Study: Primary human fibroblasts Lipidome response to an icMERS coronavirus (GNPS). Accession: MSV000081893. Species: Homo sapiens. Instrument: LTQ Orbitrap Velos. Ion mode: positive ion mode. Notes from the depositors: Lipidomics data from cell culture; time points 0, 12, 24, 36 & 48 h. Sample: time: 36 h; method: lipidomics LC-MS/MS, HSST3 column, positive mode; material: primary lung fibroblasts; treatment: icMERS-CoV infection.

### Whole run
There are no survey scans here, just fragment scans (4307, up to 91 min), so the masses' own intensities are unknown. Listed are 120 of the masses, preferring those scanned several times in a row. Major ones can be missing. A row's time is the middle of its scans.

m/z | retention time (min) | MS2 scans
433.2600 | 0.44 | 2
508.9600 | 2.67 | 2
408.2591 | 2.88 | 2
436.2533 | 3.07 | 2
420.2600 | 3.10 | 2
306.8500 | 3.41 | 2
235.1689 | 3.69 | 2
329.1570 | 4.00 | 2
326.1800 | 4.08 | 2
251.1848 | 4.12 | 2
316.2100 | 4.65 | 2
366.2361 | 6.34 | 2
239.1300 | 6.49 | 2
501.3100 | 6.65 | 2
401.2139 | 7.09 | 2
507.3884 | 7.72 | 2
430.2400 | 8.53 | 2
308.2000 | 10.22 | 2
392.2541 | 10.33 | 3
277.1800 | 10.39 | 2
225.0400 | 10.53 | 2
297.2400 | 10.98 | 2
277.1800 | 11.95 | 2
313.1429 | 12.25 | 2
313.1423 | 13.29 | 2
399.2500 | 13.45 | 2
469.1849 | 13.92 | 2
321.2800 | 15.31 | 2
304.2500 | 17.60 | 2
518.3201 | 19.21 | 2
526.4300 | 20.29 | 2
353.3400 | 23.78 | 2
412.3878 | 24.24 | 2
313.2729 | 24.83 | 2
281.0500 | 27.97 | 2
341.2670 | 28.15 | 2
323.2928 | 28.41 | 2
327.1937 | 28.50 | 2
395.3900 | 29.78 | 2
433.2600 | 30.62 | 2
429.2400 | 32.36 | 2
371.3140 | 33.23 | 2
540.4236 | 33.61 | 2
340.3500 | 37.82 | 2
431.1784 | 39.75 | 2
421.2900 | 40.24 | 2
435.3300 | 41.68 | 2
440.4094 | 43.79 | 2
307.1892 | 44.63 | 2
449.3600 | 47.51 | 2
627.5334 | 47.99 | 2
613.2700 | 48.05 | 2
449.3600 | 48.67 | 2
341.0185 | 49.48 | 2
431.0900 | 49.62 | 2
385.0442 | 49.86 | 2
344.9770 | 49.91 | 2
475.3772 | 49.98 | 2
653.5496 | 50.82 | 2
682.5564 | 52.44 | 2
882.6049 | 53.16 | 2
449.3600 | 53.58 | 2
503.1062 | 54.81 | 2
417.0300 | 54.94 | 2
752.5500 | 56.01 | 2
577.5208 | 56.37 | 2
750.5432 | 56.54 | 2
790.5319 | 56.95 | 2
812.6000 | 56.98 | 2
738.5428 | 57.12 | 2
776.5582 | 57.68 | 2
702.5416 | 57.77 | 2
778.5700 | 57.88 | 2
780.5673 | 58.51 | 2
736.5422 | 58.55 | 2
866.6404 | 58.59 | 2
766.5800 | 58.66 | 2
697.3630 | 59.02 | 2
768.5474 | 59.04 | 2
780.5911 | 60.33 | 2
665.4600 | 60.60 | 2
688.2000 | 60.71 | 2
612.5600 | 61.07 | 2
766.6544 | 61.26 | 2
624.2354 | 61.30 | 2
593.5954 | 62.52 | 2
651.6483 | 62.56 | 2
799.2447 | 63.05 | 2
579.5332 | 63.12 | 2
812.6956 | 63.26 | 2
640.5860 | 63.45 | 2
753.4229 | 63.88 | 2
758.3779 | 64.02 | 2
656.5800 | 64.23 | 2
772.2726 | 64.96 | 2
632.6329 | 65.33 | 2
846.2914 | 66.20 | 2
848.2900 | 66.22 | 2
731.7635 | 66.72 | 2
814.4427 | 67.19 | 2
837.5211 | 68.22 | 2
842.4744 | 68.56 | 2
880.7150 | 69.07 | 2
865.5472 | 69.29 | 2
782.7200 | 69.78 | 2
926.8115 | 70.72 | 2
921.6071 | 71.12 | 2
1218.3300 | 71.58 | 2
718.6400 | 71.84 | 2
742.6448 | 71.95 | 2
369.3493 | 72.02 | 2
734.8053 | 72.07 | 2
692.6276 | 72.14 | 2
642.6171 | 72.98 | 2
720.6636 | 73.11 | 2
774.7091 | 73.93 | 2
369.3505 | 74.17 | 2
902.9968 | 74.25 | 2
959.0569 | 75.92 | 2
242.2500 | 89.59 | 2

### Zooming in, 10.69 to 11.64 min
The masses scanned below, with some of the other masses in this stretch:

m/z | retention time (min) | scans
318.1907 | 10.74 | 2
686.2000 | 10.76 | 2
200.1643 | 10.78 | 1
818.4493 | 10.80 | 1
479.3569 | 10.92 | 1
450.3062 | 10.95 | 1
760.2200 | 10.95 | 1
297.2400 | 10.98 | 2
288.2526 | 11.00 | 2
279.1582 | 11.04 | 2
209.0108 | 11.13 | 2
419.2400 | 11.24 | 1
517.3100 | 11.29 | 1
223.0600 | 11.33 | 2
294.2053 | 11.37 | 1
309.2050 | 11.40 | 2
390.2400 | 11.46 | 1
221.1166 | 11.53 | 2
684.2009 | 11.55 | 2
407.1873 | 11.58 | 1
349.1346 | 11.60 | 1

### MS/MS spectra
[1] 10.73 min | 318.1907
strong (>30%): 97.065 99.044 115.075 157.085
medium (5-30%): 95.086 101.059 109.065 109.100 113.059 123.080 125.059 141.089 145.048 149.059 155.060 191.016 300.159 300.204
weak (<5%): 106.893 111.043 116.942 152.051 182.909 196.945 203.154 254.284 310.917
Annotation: C15H28NO6+; most likely C15H24O6 as [M+NH4]+. No structure assigned.
Peaks:
  95.086 = C7H11+
  97.065 = C6H9O+
  99.044 = C5H7O2+
  101.059 = C5H9O2+
  109.065 = C7H9O+
  109.100 = C8H13+
  111.043 = C6H7O2+
  113.059 = C6H9O2+
  115.075 = C6H11O2+
  123.080 = C8H11O+
  125.059 = C7H9O2+
  141.089 = C8H13O2+
  145.048 = C6H9O4+
  149.059 = C9H9O2+
  157.085 = C8H13O3+

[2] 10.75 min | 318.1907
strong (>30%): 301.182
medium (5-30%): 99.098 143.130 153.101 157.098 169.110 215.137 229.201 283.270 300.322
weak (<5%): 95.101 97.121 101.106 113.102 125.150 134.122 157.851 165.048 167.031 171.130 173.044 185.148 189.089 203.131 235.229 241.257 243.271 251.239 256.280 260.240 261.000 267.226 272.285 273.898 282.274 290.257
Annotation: The ion is C15H28NO6+. A better scan would help confirm this. Much of the strong signal is not assigned to this ion.

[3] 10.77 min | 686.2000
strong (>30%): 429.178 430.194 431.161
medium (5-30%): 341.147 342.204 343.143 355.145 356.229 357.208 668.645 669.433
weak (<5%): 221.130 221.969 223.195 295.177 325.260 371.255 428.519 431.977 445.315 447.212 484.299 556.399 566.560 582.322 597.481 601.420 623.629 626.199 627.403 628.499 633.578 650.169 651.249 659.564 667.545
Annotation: Reads as siloxane background ion. A better scan would help confirm this.

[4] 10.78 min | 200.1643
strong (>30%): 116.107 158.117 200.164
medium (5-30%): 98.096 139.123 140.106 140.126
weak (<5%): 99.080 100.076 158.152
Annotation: C11H22NO2+; most likely C11H21NO2 as [M+H]+. No structure assigned.
Peaks:
  98.096 = C6H12N+
  116.107 = C6H14NO+ (loss of C5H8O)
  140.106 = C8H14NO+ (loss of C3H8O)
  158.117 = C8H16NO2+ (loss of C3H6)
  200.164 = C11H22NO2+ precursor

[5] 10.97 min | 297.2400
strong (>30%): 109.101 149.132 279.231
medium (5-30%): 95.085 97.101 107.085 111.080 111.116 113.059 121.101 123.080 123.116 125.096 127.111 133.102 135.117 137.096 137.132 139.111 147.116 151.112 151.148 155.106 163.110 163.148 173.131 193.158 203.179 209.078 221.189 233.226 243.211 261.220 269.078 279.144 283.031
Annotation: The ion is C18H33O3+.
Peaks:
  95.085 = C7H11+
  97.101 = C7H13+
  107.085 = C8H11+
  109.101 = C8H13+
  111.080 = C7H11O+
  111.116 = C8H15+
  113.059 = C6H9O2+
  121.101 = C9H13+
  123.080 = C8H11O+
  123.116 = C9H15+
  125.096 = C8H13O+
  127.111 = C8H15O+
  133.102 = C10H13+
  135.117 = C10H15+
  137.096 = C9H13O+
  137.132 = C10H17+
  139.111 = C9H15O+
  147.116 = C11H15+
  149.132 = C11H17+
  151.112 = C10H15O+
  151.148 = C11H19+
  155.106 = C9H15O2+
  163.110 = C11H15O+
  163.148 = C12H19+
  193.158 = C13H21O+
  203.179 = C15H23+
  221.189 = C15H25O+ (loss of C3H8O2)
  233.226 = C17H29+ (loss of CH2O2 + H2O)
  243.211 = C18H27+ (loss of 3 H2O)
  261.220 = C18H29O+ (loss of 2 H2O)
  279.231 = C18H31O2+ (loss of H2O)

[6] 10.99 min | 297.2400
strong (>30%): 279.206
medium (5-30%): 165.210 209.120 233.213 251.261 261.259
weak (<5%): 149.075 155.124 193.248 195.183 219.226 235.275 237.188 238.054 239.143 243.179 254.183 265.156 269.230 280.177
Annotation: The ion is C18H33O3+. A better scan would help confirm this. Much of the strong signal is not assigned to this ion.

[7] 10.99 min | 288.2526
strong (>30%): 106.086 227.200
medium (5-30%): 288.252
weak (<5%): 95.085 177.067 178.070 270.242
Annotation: [M+H]+ of C16H33NO3; probably Lauryl diethanolamide, CCCCCCCCCCCC(=O)N(CCO)CCO or a near isomer.
Peaks:
  106.086 = C4H12NO2+
  227.200 = C14H27O2+ (loss of C2H7NO)
  288.252 = C16H34NO3+ precursor
Possible structures for C16H33NO3 [M+H]+ (probability):
  Lauryl diethanolamide, CCCCCCCCCCCC(=O)N(CCO)CCO 0.43
  something else 0.57

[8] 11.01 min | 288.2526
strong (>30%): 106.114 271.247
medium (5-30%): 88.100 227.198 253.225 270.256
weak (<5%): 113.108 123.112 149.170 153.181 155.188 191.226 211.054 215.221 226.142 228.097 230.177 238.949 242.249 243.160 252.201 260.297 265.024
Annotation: Best ion formula, uncertain: C16H34NO3+. Much of the strong signal is not assigned to this ion.

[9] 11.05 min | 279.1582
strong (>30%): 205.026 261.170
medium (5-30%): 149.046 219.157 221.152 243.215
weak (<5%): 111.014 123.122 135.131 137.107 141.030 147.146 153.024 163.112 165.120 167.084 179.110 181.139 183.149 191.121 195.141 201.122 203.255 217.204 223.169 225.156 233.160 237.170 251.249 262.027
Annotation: The ion is C16H23O4+. A better scan would help confirm this. Much of the strong signal is not assigned to this ion.

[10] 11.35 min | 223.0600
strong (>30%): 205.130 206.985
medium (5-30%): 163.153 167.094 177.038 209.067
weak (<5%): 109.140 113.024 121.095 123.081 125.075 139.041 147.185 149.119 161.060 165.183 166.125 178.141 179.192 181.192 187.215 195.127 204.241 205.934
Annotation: Reads as siloxane background ion. A better scan would help confirm this.

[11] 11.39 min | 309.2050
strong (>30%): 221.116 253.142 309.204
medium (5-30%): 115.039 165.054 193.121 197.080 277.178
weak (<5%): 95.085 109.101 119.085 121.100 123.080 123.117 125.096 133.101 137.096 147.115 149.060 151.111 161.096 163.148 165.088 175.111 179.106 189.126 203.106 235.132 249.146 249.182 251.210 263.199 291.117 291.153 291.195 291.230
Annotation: The ion is C18H29O4+.
Peaks:
  115.039 = C5H7O3+
  165.054 = C9H9O3+
  193.121 = C12H17O2+
  197.080 = C10H13O4+
  221.116 = C13H17O3+ (loss of C5H12O)
  253.142 = C14H21O4+ (loss of C4H8)
  277.178 = C17H25O3+ (loss of CH4O)
  309.204 = C18H29O4+ precursor

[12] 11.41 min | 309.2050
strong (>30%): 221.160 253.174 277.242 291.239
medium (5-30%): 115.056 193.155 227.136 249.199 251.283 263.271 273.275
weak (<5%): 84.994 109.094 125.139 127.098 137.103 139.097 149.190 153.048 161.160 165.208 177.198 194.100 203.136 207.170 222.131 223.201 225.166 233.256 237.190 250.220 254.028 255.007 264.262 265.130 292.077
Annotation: The ion is C18H29O4+. A better scan would help confirm this. Much of the strong signal is not assigned to this ion.

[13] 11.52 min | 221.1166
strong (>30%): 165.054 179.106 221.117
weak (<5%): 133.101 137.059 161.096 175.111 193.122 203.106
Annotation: The ion is C13H17O3+.
Peaks:
  137.059 = C8H9O2+ (loss of C5H8O)
  165.054 = C9H9O3+ (loss of C4H8)
  179.106 = C11H15O2+ (loss of C2H2O)
  193.122 = C12H17O2+ (loss of CO)
  203.106 = C13H15O2+ (loss of H2O)
  221.117 = C13H17O3+ precursor

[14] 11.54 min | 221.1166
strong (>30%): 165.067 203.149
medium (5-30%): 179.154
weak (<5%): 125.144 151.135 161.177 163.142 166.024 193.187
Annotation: The ion is C13H17O3+. A better scan would help confirm this. Much of the strong signal is not assigned to this ion.

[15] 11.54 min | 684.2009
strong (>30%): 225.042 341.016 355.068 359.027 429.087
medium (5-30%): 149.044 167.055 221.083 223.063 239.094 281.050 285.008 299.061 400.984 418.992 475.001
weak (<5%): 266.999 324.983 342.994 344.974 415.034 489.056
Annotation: Reads as siloxane background ion.

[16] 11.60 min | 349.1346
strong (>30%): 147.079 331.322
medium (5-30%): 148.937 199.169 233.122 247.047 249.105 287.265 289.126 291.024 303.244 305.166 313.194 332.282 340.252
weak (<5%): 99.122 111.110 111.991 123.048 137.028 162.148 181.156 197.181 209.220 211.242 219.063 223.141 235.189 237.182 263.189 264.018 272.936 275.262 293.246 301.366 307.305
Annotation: Best ion formula, uncertain: C22H22O2P+. Much of the strong signal is not assigned to this ion.

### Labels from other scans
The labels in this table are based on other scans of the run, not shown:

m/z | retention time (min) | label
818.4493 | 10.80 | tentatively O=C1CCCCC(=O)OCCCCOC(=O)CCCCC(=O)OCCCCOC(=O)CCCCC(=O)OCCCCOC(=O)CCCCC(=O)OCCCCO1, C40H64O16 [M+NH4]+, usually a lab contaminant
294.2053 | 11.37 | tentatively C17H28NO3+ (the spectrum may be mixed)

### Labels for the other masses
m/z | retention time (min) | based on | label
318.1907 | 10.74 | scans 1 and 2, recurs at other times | probably C15H24O6 [M+NH4]+ (perhaps background, or a peak's tail)
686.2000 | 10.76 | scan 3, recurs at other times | probably a siloxane background ion (perhaps background, or a peak's tail)
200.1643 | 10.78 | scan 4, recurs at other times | probably C11H21NO2 [M+H]+ (perhaps background, or a peak's tail)
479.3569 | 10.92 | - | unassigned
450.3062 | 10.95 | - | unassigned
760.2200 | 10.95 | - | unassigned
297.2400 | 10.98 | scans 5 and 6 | C18H33O3+
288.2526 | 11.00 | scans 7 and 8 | likely Lauryl diethanolamide or an isomer, C16H33NO3 [M+H]+, usually a lab contaminant
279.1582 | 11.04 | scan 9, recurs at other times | probably C16H23O4+ (the spectrum may be mixed) (perhaps background, or a peak's tail)
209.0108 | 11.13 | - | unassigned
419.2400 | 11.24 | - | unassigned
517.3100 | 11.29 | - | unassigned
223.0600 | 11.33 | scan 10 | probably a siloxane background ion
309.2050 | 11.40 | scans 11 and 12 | C18H29O4+
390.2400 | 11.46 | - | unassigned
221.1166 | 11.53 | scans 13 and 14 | C13H17O3+
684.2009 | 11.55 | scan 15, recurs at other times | probably a siloxane background ion (perhaps background, or a peak's tail)
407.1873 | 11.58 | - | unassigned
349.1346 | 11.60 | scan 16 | tentatively C22H22O2P+ (the spectrum may be mixed)